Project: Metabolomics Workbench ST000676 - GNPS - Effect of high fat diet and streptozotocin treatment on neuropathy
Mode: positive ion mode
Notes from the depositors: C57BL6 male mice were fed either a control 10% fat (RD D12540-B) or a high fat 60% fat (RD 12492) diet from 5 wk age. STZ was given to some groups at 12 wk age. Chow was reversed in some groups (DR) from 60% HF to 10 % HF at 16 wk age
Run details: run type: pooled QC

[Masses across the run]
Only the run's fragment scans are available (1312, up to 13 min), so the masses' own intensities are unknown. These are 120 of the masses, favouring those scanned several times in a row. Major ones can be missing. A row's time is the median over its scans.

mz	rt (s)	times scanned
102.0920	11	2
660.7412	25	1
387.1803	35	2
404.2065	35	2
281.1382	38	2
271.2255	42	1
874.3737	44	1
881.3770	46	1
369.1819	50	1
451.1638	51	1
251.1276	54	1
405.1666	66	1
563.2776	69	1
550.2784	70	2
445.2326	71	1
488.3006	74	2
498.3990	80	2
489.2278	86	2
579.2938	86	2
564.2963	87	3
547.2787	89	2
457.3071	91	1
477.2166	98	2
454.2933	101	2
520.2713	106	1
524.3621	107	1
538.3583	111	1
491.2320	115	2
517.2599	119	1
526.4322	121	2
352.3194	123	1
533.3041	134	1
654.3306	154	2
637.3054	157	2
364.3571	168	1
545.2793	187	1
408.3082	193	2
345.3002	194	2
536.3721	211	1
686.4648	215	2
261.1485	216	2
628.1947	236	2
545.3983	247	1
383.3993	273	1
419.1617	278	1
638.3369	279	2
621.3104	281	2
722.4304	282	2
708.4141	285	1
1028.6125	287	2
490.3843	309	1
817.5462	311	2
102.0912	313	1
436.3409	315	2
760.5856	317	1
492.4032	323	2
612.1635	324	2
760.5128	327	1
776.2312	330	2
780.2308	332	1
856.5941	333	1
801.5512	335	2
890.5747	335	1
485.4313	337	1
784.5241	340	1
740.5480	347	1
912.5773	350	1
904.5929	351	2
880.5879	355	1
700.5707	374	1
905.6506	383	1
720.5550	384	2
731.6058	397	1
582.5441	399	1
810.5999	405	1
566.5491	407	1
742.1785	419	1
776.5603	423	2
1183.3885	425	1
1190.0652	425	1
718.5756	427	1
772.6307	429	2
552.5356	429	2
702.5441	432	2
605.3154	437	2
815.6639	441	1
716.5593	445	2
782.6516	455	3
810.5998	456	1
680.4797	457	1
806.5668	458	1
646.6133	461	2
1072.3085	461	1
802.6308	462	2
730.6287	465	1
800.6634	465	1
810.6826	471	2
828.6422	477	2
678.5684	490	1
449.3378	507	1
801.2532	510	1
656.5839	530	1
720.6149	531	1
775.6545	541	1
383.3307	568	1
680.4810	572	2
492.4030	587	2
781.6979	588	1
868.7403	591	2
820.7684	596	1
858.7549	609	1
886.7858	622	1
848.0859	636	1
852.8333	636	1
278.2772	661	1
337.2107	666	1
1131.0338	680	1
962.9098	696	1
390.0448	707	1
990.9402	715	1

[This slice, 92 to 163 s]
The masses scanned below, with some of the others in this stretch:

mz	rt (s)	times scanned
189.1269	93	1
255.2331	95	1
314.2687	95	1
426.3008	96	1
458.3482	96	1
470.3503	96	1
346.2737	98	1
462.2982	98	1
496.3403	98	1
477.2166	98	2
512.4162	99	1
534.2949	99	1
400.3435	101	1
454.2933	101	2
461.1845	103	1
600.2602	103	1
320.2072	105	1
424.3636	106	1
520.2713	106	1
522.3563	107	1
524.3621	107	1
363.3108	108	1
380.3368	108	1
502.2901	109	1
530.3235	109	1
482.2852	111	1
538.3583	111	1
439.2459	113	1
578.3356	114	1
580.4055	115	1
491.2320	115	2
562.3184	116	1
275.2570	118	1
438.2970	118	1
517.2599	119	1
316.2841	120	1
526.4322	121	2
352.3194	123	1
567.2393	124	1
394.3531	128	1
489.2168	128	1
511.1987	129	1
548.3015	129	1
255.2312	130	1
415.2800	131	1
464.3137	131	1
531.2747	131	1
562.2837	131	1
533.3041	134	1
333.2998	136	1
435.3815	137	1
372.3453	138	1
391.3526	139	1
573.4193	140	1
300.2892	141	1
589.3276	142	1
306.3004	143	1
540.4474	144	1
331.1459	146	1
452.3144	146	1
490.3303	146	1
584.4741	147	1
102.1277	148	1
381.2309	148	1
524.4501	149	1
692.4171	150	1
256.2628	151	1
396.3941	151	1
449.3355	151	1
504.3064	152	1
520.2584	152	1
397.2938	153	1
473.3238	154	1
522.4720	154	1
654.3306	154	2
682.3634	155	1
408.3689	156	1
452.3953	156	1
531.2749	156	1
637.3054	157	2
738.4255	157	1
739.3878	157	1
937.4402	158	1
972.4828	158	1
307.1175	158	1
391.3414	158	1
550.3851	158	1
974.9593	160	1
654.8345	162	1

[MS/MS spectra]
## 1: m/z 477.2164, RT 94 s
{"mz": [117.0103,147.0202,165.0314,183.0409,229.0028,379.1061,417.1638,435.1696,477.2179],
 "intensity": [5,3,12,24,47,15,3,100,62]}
Best ion formula, uncertain: C22H39O7P2+.
Assigned peaks:
- 165.0314 C5H10O4P+
- 229.0028 C5H11O6P2+
- 379.1061 C15H25O7P2+ (loss of C7H14)
- 435.1696 C19H33O7P2+ (loss of C3H6)
- 477.2179 C22H39O7P2+ precursor

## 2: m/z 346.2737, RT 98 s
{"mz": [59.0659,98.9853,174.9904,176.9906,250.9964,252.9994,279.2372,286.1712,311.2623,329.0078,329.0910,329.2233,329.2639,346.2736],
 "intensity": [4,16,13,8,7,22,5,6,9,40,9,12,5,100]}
Best ion formula, uncertain: C22H36NO2+. This scan alone may not settle the call.

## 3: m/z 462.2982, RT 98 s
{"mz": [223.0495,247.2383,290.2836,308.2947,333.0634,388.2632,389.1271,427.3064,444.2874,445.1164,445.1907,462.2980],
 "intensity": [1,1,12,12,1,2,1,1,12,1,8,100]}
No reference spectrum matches. Candidate ion formulas, none certain: C28H41NNaO3+, score 0.20. Neutral losses: H2O to 444.2874.

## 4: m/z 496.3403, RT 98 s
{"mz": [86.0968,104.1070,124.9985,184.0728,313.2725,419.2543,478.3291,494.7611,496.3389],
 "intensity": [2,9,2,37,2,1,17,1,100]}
Level 3: LPC 16:0 | C24H50NO7P | [M+H]+.
Assigned peaks:
- 86.0968 C5H12N+
- 104.1070 C5H14NO+
- 184.0728 C5H15NO4P+
- 313.2725 C19H37O3+ (loss of C5H14NO4P)
- 478.3291 C24H49NO6P+ (loss of H2O)
- 496.3389 C24H51NO7P+ precursor

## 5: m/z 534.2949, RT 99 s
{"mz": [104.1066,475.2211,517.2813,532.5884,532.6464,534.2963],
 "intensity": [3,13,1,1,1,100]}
Appears at about the same time as scan 4, and the two masses fit one molecule, C24H50NO7P, as [M+H]+ there and [M+K]+ here. The ion is then C24H50KNO7P+.
Assigned peaks:
- 104.1066 C5H14NO+
- 475.2211 C21H41KO7P+ (loss of C3H9N)
- 534.2963 C24H50KNO7P+ precursor

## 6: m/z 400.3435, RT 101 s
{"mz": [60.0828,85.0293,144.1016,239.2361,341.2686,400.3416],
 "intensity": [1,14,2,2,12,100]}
The ion is C23H46NO4+.
Assigned peaks:
- 144.1016 C7H14NO2+
- 239.2361 C16H31O+ (loss of C7H15NO3)
- 341.2686 C20H37O4+ (loss of C3H9N)
- 400.3416 C23H46NO4+ precursor

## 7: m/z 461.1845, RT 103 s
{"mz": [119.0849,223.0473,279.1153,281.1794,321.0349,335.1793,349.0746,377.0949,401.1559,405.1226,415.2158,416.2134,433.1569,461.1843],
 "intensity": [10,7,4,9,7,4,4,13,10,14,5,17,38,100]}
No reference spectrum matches. Formula: undetermined. Neutral losses: C4H8 to 405.1226. By mass alone: 119.0849 C9H11+.

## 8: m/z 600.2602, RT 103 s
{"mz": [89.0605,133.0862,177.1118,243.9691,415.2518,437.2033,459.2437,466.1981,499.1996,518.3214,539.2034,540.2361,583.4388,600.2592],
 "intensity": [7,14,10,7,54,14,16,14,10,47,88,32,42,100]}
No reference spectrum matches. Formula: undetermined. Neutral losses: C2H4O2 to 540.2361. By mass alone: 133.0862 C6H13O3+, 89.0605 C4H9O2+.

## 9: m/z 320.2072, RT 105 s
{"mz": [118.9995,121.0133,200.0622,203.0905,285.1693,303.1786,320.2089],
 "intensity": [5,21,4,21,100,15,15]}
Precursor ion composition C15H30NO6+; no structure assigned.
Assigned peaks:
- 121.0133 C3H5O5+ (loss of C12H25NO)
- 203.0905 C9H15O5+ (loss of C6H15NO)
- 285.1693 C15H25O5+ (loss of H2O + NH3)
- 303.1786 C15H27O6+ (loss of NH3)
- 320.2089 C15H30NO6+ precursor

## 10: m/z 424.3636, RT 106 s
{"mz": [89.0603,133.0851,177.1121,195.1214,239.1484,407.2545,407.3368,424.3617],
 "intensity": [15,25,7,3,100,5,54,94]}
[M+NH4]+ of C22H46O6; probably Laureth-5, CCCCCCCCCCCCOCCOCCOCCOCCOCCO or a near isomer. Likely class: Organooxygen compounds.
Assigned peaks:
- 239.1484 C10H23O6+ (loss of C12H27N)
- 407.3368 C22H47O6+ (loss of NH3)
- 424.3617 C22H50NO6+ precursor

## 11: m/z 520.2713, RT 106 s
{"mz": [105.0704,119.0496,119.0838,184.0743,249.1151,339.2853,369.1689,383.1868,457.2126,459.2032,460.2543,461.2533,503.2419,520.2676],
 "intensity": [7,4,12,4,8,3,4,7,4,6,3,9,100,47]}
Best ion formula, uncertain: C31H38NO6+.
Assigned peaks:
- 105.0704 C8H9+
- 369.1689 C22H25O5+ (loss of C9H13NO)
- 503.2419 C31H35O6+ (loss of NH3)
- 520.2676 C31H38NO6+ precursor

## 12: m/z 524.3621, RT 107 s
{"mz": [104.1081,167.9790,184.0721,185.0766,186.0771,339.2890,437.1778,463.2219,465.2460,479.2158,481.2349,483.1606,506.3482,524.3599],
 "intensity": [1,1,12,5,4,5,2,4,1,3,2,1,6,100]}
The ion is C26H53NO7P+. What was isolated is the M+2 isotope of that ion.

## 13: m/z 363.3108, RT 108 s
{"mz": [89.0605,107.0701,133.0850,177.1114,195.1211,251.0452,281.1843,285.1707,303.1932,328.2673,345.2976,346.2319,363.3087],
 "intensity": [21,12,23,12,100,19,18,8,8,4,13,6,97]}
The ion is C20H43O5+. This scan alone may not settle the call.

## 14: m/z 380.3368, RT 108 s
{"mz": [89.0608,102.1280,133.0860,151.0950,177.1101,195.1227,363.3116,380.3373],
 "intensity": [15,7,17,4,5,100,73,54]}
[M+NH4]+ of C20H42O5; probably 3,6,9,12-Tetraoxatetracosan-1-ol, CCCCCCCCCCCCOCCOCCOCCOCCO or a near isomer.
Assigned peaks:
- 195.1227 C8H19O5+ (loss of C12H27N)
- 363.3116 C20H43O5+ (loss of NH3)
- 380.3373 C20H46NO5+ precursor

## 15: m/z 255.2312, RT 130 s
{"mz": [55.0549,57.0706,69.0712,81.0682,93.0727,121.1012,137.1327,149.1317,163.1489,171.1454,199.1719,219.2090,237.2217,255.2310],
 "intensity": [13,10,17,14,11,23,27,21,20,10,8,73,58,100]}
Likely formula C16H30O2 ([M+H]+, ion C16H31O2+).
Assigned peaks:
- 55.0549 C4H7+
- 57.0706 C4H9+ (loss of C12H22O2)
- 121.1012 C9H13+
- 137.1327 C10H17+ (loss of C6H14O2)
- 219.2090 C16H27+ (loss of 2 H2O)
- 237.2217 C16H29O+ (loss of H2O)
- 255.2310 C16H31O2+ precursor

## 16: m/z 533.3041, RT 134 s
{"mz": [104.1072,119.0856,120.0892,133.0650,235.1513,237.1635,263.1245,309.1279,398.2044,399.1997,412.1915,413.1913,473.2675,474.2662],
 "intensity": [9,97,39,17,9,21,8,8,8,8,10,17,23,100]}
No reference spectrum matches. Formula: undetermined. By mass alone: 119.0856 C9H11+, 104.1072 C5H14NO+.

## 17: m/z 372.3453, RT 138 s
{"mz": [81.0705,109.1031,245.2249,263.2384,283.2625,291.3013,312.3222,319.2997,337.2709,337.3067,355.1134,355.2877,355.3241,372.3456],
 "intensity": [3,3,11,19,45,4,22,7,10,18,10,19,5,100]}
Best ion formula, uncertain: C22H46NO3+.

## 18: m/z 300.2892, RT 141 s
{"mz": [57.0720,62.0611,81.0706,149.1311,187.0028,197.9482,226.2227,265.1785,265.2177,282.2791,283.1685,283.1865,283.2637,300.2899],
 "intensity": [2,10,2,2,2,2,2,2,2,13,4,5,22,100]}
Fragments are those of a N-acylethanolamine. Mass fits NAE 16:0, C18H37NO2, as [M+H]+.
Assigned peaks:
- 81.0706 C6H9+
- 282.2791 C18H36NO+ (loss of H2O)
- 283.2637 C18H35O2+ (loss of NH3)
- 300.2899 C18H38NO2+ precursor

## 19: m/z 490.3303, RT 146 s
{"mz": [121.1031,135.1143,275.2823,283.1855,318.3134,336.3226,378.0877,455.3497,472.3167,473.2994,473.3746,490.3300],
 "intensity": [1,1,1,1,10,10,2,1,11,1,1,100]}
Best ion formula, uncertain: C25H49NO6P+. This scan alone may not settle the call.
Assigned peaks:
- 318.3134 C22H40N+ (loss of C3H9O6P)
- 472.3167 C25H47NO5P+ (loss of H2O)
- 473.2994 C25H46O6P+ (loss of NH3)
- 490.3300 C25H49NO6P+ precursor

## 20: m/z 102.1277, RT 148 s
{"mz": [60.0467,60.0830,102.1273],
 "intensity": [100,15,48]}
Best ion formula, uncertain: C6H16N+.

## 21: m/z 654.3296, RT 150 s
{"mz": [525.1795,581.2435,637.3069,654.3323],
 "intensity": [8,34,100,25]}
[M+NH4]+ of C33H50O8P2; best candidate, uncertain: CC(C)(C)c1ccc(OP2(=O)OCC3(CO2)COP(=O)(Oc2ccc(C(C)(C)C)cc2C(C)(C)C)OC3)c(C(C)(C)C)c1.
Chance of each structure for C33H50O8P2 [M+NH4]+:
- CC(C)(C)c1ccc(OP2(=O)OCC3(CO2)COP(=O)(Oc2ccc(C(C)(C)C)cc2C(C)(C)C)OC3)c(C(C)(C)C)c1 (0.63)
- something else (0.37)
Assigned peaks:
- 525.1795 C25H35O8P2+ (loss of C8H19N)
- 581.2435 C29H43O8P2+ (loss of C4H11N)
- 637.3069 C33H51O8P2+ (loss of NH3)
- 654.3323 C33H54NO8P2+ precursor

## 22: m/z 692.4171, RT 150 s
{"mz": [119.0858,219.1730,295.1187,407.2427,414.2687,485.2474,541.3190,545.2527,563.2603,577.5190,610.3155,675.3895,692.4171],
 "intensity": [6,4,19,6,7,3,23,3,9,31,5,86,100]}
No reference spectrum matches. Formula: undetermined. Neutral losses: NH3 to 675.3895. By mass alone: 119.0858 C9H11+.

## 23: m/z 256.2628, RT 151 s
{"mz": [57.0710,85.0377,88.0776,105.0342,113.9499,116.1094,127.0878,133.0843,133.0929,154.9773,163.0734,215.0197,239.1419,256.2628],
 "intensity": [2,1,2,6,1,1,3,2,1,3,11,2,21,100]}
Best ion formula, uncertain: C16H34NO+.

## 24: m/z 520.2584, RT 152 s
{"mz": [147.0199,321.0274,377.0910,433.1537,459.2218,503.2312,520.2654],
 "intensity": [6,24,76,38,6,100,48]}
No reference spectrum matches. Formula: undetermined. Neutral losses: NH3 to 503.2312.

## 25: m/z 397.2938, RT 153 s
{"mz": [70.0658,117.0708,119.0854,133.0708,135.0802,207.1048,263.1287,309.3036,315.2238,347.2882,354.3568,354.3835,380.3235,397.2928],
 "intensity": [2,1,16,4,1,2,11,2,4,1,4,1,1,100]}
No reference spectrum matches. Formula: undetermined. By mass alone: 119.0854 C9H11+, 70.0658 C4H8N+.

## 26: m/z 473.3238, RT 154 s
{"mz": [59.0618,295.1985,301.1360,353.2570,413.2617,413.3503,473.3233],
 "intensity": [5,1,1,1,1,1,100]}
Best ion formula, uncertain: C24H50KO6+. This ion alone may not settle the call.

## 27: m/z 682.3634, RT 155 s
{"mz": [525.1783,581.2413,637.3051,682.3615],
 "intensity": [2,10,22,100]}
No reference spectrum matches. Candidate ion formulas, none certain: C31H56NO15+, score 0.44. Neutral losses: C2H7N to 637.3051.

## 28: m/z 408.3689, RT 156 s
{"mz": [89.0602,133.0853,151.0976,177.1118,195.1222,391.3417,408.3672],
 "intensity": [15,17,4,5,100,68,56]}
[M+NH4]+ of C22H46O5; a weak lead is 2-[2-[2-(2-tetradecoxyethoxy)ethoxy]ethoxy]ethanol, CCCCCCCCCCCCCCOCCOCCOCCOCCO or something close to it.
Assigned peaks:
- 195.1222 C8H19O5+
- 391.3417 C22H47O5+ (loss of NH3)
- 408.3672 C22H50NO5+ precursor

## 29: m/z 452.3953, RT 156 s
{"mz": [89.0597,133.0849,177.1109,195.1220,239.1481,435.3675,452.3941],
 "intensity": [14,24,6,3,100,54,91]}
Likely formula C24H50O6 ([M+NH4]+, ion C24H54NO6+).
Chance of each structure for C24H50O6 [M+NH4]+:
- CCCCCCCCCCCCCCOCCOCCOCCOCCOCCO (0.43)
- CCCCCCCCCCCCC(C)OCCOCCOCCOCCOCCO (in silico) (0.05)
- something else (0.52)
Assigned peaks:
- 239.1481 C10H23O6+
- 435.3675 C24H51O6+ (loss of NH3)
- 452.3941 C24H54NO6+ precursor

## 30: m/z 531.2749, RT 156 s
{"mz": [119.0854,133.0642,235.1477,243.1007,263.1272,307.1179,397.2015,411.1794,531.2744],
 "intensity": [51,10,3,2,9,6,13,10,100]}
Best ion formula, uncertain: C33H39O6+. This ion alone may not settle the call.
Assigned peaks:
- 119.0854 C9H11+
- 133.0642 C9H9O+
- 235.1477 C18H19+
- 243.1007 C15H15O3+
- 263.1272 C15H19O4+
- 307.1179 C16H19O6+
- 397.2015 C24H29O5+ (loss of C9H10O)
- 411.1794 C24H27O6+ (loss of C9H12)
- 531.2744 C33H39O6+ precursor

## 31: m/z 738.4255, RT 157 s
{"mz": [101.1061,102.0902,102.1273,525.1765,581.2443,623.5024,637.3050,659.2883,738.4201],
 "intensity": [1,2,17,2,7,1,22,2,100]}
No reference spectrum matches. Candidate ion formulas, none certain: C35H64NO15+, score 0.35. By mass alone: 102.1273 C6H16N+.

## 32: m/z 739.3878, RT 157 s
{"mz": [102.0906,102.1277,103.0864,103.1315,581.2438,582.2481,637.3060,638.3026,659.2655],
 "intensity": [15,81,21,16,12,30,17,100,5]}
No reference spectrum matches. Formula: undetermined. By mass alone: 103.0864 C4H11N2O+, 102.1277 C6H16N+.

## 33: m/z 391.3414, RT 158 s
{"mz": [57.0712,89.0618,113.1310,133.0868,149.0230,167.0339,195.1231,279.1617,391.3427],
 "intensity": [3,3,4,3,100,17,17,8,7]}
Elutes with scan 28, and together they fit one molecule, C22H46O5, as [M+NH4]+ there and [M+H]+ here. That would make the ion C22H47O5+.

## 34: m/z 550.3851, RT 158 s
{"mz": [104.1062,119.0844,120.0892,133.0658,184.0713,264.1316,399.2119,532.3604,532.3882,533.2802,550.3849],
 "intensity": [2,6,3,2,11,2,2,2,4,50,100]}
The ion is C28H57NO7P+. This scan alone may not settle the call.

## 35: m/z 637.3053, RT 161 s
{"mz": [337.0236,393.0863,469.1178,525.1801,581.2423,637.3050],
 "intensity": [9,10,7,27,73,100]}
Elutes with scan 21, and together they fit one molecule, C33H50O8P2, as [M+NH4]+ there and [M+H]+ here. The ion is then C33H51O8P2+.
Assigned peaks:
- 393.0863 C15H23O8P2+
- 469.1178 C21H27O8P2+ (loss of C12H24)
- 525.1801 C25H35O8P2+ (loss of C8H16)
- 581.2423 C29H43O8P2+ (loss of C4H8)
- 637.3050 C33H51O8P2+ precursor

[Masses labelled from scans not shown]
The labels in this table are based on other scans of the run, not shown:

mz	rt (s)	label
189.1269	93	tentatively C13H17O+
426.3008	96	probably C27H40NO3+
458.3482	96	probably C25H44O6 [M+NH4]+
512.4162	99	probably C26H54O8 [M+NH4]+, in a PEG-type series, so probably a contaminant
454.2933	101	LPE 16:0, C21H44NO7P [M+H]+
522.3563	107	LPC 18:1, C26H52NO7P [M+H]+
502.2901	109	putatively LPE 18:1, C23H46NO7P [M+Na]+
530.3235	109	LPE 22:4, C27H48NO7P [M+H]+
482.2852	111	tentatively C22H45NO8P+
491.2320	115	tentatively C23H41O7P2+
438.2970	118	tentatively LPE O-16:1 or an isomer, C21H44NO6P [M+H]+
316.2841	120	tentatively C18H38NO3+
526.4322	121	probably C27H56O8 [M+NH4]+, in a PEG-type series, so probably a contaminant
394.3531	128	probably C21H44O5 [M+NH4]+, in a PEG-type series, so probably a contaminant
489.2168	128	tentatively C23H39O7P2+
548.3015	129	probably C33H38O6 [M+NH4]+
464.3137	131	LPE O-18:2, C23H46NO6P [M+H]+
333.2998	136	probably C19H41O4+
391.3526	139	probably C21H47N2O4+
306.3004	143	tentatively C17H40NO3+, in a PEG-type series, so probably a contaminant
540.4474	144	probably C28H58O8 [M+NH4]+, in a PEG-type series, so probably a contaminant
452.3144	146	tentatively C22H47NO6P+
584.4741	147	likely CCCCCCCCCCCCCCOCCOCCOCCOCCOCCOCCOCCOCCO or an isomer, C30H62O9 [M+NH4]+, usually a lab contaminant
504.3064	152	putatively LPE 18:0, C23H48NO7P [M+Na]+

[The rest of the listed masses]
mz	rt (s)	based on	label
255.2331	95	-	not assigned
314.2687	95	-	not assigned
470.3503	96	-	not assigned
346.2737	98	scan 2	tentatively C22H36NO2+
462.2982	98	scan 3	not assigned
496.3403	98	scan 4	LPC 16:0, C24H50NO7P [M+H]+
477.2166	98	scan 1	tentatively C22H39O7P2+
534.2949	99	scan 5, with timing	probably [M+K]+ of the molecule that gives 496.3403 (LPC 16:0)
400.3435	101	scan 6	C23H46NO4+
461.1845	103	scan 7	not assigned
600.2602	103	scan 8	not assigned
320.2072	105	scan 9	C15H30NO6+
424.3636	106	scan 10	likely Laureth-5 or an isomer, C22H46O6 [M+NH4]+, usually a lab contaminant
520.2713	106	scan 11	tentatively C31H38NO6+
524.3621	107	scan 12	perhaps an isotope peak of C26H53NO7P+
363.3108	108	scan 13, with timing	probably [M+H]+ of the molecule that gives 380.3368 (likely 3,6,9,12-Tetraoxatetracosan-1-ol or an isomer), usually a lab contaminant
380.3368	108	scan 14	likely 3,6,9,12-Tetraoxatetracosan-1-ol or an isomer, C20H42O5 [M+NH4]+, usually a lab contaminant
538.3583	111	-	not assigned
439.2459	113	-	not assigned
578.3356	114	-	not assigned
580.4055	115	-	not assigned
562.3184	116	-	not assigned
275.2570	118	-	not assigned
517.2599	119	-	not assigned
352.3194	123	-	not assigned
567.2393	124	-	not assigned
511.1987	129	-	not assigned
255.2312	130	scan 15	probably C16H30O2 [M+H]+
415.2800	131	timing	probably [M+K]+ of the molecule that gives 394.3531 (C21H44O5), in a PEG-type series, so probably a contaminant
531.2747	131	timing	probably [M+H]+ of the molecule that gives 548.3015 (C33H38O6)
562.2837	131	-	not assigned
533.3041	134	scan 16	not assigned
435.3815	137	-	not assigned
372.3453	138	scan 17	tentatively C22H46NO3+
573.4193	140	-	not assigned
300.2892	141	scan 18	NAE 16:0, C18H37NO2 [M+H]+
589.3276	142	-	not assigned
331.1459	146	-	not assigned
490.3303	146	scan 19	tentatively C25H49NO6P+
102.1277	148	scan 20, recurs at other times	tentatively C6H16N+ (perhaps background, or a peak's tail)
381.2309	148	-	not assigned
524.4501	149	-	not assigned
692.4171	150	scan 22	not assigned
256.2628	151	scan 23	tentatively C16H34NO+
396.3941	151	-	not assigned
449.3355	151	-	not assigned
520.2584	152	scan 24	not assigned
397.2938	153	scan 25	not assigned
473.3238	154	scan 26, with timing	probably [M+K]+ of the molecule that gives 452.3953 (C24H50O6), in a PEG-type series, so probably a contaminant
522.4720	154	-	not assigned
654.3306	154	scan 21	tentatively CC(C)(C)c1ccc(OP2(=O)OCC3(CO2)COP(=O)(Oc2ccc(C(C)(C)C)cc2C(C)(C)C)OC3)c(C(C)(C)C)c1, C33H50O8P2 [M+NH4]+, usually a lab contaminant
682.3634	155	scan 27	not assigned
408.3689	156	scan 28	tentatively 2-[2-[2-(2-tetradecoxyethoxy)ethoxy]ethoxy]ethanol or an isomer, C22H46O5 [M+NH4]+, usually a lab contaminant
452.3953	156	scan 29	probably C24H50O6 [M+NH4]+, in a PEG-type series, so probably a contaminant
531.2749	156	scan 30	tentatively C33H39O6+
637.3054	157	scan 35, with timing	probably [M+H]+ of the molecule that gives 654.3306 (C33H50O8P2), usually a lab contaminant
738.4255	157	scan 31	not assigned
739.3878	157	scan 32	not assigned
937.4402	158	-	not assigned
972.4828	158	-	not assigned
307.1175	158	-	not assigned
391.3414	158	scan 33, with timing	probably [M+H]+ of the molecule that gives 408.3689 (C22H46O5), usually a lab contaminant
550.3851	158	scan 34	probably C28H57NO7P+
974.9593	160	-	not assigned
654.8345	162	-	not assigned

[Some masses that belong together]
- At 98 s, 2 masses probably come from one molecule, LPC 16:0 (C24H50NO7P): 496.3403 [M+H]+ and 534.2949 [M+K]+.
- At 108 s, 2 masses probably come from one molecule, likely 3,6,9,12-Tetraoxatetracosan-1-ol or an isomer (C20H42O5), usually a lab contaminant: 380.3368 [M+NH4]+ and 363.3108 [M+H]+.
- At 128 s, 2 masses probably come from one molecule, C21H44O5, in a PEG-type series, so probably a contaminant: 394.3531 [M+NH4]+ and 415.2800 [M+K]+.
- At 129 s, 2 masses probably come from one molecule, C33H38O6: 548.3015 [M+NH4]+ and 531.2747 [M+H]+.
- At 154 s, 2 masses probably come from one molecule, tentatively CC(C)(C)c1ccc(OP2(=O)OCC3(CO2)COP(=O)(Oc2ccc(C(C)(C)C)cc2C(C)(C)C)OC3)c(C(C)(C)C)c1 (C33H50O8P2), usually a lab contaminant: 654.3306 [M+NH4]+ and 637.3054 [M+H]+.
- At 156 s, 2 masses probably come from one molecule, tentatively 2-[2-[2-(2-tetradecoxyethoxy)ethoxy]ethoxy]ethanol or an isomer (C22H46O5), usually a lab contaminant: 408.3689 [M+NH4]+ and 391.3414 [M+H]+.
- At 156 s, 2 masses probably come from one molecule, C24H50O6, in a PEG-type series, so probably a contaminant: 452.3953 [M+NH4]+ and 473.3238 [M+K]+.